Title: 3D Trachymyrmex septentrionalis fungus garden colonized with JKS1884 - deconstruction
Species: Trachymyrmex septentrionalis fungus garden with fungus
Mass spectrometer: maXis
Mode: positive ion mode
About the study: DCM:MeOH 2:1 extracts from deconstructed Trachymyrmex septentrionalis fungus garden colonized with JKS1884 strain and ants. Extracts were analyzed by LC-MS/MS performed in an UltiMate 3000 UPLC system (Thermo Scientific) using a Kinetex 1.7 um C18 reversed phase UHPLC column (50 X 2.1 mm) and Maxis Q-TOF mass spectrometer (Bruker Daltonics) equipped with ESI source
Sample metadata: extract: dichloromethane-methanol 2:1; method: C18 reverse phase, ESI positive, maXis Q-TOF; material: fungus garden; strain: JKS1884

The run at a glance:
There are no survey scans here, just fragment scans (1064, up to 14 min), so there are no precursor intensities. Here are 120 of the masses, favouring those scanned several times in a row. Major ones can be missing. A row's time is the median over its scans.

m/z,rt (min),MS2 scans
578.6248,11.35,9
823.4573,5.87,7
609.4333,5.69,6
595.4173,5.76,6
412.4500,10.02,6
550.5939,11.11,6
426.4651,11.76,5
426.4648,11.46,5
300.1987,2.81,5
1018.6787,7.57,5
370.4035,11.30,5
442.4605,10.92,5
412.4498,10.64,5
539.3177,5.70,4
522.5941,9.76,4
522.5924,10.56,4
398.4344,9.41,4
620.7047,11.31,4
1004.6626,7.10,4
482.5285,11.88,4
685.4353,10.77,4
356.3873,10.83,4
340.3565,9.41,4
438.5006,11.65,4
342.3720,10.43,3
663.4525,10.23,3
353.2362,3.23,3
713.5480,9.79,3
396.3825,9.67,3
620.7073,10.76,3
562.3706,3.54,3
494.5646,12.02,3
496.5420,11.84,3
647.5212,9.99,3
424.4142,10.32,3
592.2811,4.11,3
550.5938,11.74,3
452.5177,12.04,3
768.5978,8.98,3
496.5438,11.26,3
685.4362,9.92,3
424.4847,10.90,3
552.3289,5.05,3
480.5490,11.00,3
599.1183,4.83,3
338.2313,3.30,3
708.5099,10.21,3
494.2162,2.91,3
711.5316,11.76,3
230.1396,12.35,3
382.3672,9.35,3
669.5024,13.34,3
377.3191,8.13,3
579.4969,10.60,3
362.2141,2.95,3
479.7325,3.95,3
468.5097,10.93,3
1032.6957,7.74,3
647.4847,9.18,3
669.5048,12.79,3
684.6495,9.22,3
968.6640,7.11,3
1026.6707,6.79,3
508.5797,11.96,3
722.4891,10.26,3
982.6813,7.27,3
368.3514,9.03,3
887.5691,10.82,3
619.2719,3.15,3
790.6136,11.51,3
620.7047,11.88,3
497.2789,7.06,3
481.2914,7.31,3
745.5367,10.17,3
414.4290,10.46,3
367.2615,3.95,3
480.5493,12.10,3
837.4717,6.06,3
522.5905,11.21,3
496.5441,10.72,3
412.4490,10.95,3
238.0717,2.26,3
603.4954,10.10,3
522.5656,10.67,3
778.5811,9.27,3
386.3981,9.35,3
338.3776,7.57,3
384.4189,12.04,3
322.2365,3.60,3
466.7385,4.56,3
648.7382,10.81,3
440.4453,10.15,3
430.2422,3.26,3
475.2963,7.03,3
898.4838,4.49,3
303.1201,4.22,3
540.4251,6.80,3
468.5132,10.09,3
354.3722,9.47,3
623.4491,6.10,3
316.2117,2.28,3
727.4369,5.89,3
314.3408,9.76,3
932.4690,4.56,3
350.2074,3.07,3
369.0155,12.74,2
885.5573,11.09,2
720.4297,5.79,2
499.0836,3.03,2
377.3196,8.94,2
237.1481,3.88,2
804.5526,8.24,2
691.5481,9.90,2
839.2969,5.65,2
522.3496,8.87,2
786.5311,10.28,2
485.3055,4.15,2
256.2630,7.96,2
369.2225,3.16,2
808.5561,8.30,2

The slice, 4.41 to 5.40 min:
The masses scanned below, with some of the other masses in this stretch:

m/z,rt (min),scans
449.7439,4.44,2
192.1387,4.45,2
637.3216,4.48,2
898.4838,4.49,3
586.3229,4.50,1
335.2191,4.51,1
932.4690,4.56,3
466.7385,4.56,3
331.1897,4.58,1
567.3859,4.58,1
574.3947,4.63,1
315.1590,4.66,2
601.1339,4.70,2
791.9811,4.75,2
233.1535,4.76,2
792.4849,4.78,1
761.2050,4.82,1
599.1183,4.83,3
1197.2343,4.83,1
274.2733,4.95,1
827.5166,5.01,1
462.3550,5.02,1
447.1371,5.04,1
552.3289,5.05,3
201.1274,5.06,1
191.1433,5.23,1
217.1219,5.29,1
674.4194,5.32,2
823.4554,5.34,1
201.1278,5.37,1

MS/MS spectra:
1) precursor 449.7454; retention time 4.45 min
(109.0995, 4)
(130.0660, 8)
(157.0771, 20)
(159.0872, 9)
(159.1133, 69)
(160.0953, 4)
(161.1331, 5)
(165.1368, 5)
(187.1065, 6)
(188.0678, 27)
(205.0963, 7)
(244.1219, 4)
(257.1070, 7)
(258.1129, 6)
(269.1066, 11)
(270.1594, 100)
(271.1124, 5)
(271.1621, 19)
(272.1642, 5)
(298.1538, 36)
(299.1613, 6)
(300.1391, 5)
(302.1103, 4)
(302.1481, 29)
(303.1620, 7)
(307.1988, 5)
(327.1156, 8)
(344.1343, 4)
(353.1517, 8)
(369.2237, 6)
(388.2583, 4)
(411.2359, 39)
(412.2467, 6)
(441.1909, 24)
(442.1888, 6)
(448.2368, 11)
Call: Fragments with one fitting formula: 159.1133 C7H15N2O2+, 130.0660 C9H8N+. No formula scored well. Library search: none.

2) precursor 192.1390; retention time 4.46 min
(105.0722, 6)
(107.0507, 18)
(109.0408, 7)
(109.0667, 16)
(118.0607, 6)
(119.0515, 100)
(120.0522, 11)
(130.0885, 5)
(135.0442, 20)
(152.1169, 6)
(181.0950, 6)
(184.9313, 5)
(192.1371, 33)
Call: Ion formula C12H18NO+; adduct and structure open. Much of the strong signal is not assigned to this ion.

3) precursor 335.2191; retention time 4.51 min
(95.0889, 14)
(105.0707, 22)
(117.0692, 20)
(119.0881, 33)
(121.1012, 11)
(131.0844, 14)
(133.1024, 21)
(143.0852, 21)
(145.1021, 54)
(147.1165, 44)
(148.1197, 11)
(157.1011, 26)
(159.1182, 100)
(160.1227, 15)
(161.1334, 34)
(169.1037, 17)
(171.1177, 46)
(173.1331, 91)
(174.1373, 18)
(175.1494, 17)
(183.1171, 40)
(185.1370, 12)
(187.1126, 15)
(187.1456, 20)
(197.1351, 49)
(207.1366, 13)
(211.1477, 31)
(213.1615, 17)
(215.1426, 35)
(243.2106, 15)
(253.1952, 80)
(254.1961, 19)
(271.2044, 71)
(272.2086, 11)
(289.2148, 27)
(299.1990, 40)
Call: Likely formula C20H30O4 ([M+H]+, ion C20H31O4+). Estimated probability 0.86.
Peaks:
253.1952: C19H25+
243.2106: C18H27+
215.1426: C15H19O+
187.1126: C13H15O+
183.1171: C14H15+
175.1494: C13H19+
173.1331: C13H17+
171.1177: C13H15+
161.1334: C12H17+
157.1011: C12H13+
147.1165: C11H15+
145.1021: C11H13+
143.0852: C11H11+
133.1024: C10H13+
121.1012: C9H13+
117.0692: C9H9+
105.0707: C8H9+

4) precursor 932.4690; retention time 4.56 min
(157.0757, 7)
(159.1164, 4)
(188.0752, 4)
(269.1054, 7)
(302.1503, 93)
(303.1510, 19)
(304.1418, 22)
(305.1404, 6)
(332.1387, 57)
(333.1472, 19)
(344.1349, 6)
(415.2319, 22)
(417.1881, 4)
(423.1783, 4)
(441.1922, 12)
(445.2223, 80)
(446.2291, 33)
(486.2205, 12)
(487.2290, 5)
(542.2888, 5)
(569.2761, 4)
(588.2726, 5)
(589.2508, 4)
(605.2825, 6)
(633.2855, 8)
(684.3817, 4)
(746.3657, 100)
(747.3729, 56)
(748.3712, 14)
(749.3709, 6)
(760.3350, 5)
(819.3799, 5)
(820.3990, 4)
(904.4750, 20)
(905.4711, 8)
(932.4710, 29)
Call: Neutral losses: CO to 904.4750. Fragments with one fitting formula: 157.0757 C10H9N2+. No formula scored well. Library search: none.

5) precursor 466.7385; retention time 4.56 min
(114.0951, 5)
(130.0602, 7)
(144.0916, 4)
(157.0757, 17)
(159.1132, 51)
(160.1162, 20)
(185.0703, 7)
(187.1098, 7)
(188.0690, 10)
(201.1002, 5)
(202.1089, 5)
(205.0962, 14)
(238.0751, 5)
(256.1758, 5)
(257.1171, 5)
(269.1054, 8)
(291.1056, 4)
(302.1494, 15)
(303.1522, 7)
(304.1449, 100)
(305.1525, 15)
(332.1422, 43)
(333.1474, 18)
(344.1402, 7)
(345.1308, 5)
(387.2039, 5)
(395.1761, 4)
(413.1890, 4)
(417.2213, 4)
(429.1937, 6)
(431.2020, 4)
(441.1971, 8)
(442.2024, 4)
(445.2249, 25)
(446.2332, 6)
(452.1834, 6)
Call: Fragments with one fitting formula: 159.1132 C7H15N2O2+, 157.0757 C10H9N2+. No formula scored well. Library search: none.

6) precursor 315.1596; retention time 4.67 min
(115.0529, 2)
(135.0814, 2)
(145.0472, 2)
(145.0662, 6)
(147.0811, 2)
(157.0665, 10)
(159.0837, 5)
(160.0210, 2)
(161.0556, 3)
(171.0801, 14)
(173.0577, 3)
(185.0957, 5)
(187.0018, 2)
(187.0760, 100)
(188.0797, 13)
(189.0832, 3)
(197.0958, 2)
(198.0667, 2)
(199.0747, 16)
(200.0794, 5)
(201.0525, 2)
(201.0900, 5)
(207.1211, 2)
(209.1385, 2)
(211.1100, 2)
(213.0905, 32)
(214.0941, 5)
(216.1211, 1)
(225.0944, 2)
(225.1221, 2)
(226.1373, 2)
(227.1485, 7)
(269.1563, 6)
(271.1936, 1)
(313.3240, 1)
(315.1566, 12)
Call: Tentatively CC(=O)c1ccc2c(c1)C(=O)CC1C(C)(C(=O)O)CCCC21C (C19H22O4, [M+H]+). Estimated probability 0.59. Class: Prenol lipids.
Peaks:
315.1566: precursor
213.0905: C14H13O2+
199.0747: C13H11O2+
187.0760: C12H11O2+
185.0957: C13H13O+
171.0801: C12H11O+
Candidates for C19H22O4 [M+H]+, with the chance of each:
CC(=O)c1ccc2c(c1)C(=O)CC1C(C)(C(=O)O)CCCC21C 0.59
something else 0.41

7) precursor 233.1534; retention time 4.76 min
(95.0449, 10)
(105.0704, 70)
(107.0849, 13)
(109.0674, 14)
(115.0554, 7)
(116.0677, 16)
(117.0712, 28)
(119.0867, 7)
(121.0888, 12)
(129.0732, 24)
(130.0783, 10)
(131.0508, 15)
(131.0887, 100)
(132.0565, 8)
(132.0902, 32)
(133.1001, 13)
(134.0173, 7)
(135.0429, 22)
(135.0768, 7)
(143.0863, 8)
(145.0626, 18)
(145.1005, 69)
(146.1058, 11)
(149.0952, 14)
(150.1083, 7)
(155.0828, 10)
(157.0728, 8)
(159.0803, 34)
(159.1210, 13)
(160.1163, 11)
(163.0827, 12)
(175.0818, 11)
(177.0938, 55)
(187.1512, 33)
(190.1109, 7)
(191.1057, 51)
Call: Best ion formula, uncertain: C15H21O2+. Another ion of the same compound would help confirm this.

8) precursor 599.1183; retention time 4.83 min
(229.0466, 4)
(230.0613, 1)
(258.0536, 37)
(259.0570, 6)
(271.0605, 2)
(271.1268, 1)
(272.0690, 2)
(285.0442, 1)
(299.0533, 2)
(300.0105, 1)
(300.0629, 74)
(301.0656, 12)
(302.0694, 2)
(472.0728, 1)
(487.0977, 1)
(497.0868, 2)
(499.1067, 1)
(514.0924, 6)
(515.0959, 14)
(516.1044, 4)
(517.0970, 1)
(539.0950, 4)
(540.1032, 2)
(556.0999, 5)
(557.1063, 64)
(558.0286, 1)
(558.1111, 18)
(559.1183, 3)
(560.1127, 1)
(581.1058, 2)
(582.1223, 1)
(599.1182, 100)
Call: Best ion formula, uncertain: C32H23O12+. Estimated probability 0.82. Class: Naphthopyrans.
Peaks:
599.1182: precursor
557.1063: C30H21O11+
515.0959: C28H19O10+
300.0629: C16H12O6+•
258.0536: C14H10O5+•

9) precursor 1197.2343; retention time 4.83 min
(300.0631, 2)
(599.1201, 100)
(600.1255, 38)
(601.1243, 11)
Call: Best ion formula, uncertain: C64H45O24+. Another ion of the same compound would help confirm this. Much of the strong signal is not assigned to this ion.

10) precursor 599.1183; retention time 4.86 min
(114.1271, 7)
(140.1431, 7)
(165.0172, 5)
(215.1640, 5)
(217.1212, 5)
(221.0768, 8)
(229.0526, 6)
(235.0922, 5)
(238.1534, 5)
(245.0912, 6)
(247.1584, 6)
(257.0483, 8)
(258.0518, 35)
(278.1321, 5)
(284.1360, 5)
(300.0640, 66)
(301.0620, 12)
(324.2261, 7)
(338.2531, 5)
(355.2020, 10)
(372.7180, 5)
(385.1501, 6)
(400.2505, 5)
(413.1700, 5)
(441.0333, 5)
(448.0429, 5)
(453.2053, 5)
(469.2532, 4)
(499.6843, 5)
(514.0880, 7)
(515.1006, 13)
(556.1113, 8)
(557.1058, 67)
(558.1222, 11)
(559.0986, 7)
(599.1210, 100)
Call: Best ion formula, uncertain: C32H23O12+. This scan alone may not settle the call. Estimated probability 0.80.
Peaks:
599.1210: precursor
557.1058: C30H21O11+
515.1006: C28H19O10+
514.0880: C28H18O10+•
300.0640: C16H12O6+•
258.0518: C14H10O5+•

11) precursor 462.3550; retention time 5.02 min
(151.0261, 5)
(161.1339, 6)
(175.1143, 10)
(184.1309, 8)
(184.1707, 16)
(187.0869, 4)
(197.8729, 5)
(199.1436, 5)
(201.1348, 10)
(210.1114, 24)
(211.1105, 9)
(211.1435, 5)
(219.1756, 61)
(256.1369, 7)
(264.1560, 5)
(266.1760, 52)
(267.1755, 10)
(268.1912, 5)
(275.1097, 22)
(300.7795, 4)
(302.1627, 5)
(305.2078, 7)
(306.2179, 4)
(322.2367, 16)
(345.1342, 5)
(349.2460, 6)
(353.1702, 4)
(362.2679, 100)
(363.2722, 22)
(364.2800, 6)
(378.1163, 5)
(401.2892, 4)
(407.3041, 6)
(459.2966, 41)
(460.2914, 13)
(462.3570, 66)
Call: Likely formula C28H47NO4 ([M+H]+, ion C28H48NO4+). Estimated probability 0.92.
Peaks:
462.3570: precursor
362.2679: C22H36NO3+
322.2367: C19H32NO3+
268.1912: C15H26NO3+
266.1760: C15H24NO3+
219.1756: C15H23O+
184.1707: C11H22NO+
Candidates for C28H47NO4 [M+H]+, with the chance of each:
CC(C)(C)c1cc(CCC(=O)OCCN2C(C)(C)CC(O)CC2(C)C)cc(C(C)(C)C)c1O (in silico) 0.16
CCCCc1cc(CCC(=O)OCCN2C(C)(C)CC(O)CC2(C)C)cc(CCCC)c1O 0.15
something else 0.69

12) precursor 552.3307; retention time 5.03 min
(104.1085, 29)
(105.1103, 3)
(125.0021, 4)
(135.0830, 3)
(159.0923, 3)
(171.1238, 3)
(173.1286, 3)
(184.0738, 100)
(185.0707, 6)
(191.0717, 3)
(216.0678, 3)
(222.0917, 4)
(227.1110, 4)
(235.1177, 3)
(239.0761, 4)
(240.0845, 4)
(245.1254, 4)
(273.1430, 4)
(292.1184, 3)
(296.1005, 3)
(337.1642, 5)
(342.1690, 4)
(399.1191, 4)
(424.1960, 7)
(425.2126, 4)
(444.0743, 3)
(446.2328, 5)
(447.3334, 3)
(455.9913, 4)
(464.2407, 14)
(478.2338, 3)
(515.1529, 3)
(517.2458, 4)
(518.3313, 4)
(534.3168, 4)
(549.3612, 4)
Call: Best ion formula, uncertain: C26H51NO9P+. Estimated probability 0.83.
Peaks:
464.2407: C21H39NO8P+
184.0738: C5H15NO4P+

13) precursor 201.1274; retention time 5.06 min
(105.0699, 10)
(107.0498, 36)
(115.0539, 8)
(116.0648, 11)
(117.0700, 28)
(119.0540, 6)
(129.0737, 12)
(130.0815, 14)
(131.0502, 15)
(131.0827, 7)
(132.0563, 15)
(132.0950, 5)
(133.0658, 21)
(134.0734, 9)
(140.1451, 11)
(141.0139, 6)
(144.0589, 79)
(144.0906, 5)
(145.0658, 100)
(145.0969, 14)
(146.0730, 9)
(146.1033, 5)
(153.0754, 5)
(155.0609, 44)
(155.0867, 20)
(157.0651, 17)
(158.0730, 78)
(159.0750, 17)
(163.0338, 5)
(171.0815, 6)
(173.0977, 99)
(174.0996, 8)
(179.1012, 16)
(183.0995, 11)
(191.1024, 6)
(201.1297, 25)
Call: Ion formula C14H17O+; adduct and structure open. Estimated probability 0.94.
Peaks:
201.1297: precursor
171.0815: C12H11O+
158.0730: C11H10O+•
157.0651: C11H9O+
155.0867: C12H11+
145.0658: C10H9O+
133.0658: C9H9O+
132.0563: C9H8O+•
131.0502: C9H7O+
117.0700: C9H9+
115.0539: C9H7+
107.0498: C7H7O+
105.0699: C8H9+

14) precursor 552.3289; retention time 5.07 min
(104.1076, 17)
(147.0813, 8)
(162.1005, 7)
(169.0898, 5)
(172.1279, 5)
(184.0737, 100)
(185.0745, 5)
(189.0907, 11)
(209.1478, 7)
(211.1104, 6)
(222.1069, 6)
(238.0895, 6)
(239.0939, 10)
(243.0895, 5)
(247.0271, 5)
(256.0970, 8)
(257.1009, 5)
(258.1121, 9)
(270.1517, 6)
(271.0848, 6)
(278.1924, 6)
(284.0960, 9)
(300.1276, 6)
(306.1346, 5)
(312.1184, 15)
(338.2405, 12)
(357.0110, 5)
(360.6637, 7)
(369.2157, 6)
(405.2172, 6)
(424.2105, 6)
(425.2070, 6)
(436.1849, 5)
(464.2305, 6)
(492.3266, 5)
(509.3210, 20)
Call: Best ion formula, uncertain: C26H51NO9P+. Estimated probability 0.63.
Peaks:
424.2105: C18H35NO8P+
278.1924: C20H24N+
258.1121: C15H16NO3+
256.0970: C15H14NO3+
239.0939: C15H13NO2+•
211.1104: C8H20O4P+
189.0907: C12H13O2+
184.0737: C5H15NO4P+
147.0813: C10H11O+
104.1076: C5H14NO+

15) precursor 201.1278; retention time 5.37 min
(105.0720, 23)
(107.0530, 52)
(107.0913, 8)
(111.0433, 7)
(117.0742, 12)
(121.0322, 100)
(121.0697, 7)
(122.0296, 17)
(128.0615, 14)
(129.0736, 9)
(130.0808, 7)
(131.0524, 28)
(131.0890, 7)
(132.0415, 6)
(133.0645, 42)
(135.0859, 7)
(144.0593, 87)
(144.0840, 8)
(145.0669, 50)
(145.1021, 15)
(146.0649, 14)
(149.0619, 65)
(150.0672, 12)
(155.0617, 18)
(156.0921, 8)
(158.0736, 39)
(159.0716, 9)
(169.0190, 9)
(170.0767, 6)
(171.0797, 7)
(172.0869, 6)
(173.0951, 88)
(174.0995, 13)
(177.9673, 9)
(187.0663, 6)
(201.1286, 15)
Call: Best ion formula, uncertain: C14H17O+. The call may need more than this one scan. Much of the strong signal is not assigned to this ion.

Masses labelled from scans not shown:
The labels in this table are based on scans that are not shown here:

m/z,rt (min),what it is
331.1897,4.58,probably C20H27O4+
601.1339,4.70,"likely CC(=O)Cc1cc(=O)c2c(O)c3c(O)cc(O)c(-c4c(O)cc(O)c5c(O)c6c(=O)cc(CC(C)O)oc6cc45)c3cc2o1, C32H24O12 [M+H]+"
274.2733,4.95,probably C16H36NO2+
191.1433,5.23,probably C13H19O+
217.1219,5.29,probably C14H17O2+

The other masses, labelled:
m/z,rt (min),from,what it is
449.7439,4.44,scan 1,not assigned
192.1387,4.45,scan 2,probably C12H18NO+ (the spectrum may be mixed)
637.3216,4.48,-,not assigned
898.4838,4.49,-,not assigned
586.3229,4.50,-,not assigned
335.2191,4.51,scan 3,probably C20H30O4 [M+H]+
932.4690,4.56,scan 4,not assigned
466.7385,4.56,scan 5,not assigned
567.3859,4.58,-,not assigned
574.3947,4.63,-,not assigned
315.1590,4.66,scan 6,"tentatively CC(=O)c1ccc2c(c1)C(=O)CC1C(C)(C(=O)O)CCCC21C, C19H22O4 [M+H]+"
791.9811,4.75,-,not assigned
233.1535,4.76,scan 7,tentatively C15H21O2+
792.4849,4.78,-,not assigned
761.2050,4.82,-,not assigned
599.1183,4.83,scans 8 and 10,tentatively C32H23O12+
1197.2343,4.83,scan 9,tentatively C64H45O24+ (the spectrum may be mixed)
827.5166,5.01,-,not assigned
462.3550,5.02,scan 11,probably C28H47NO4 [M+H]+
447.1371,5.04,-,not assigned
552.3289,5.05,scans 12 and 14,tentatively C26H51NO9P+
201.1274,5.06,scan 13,C14H17O+
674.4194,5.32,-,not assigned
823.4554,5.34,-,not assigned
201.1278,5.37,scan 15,tentatively C14H17O+ (the spectrum may be mixed)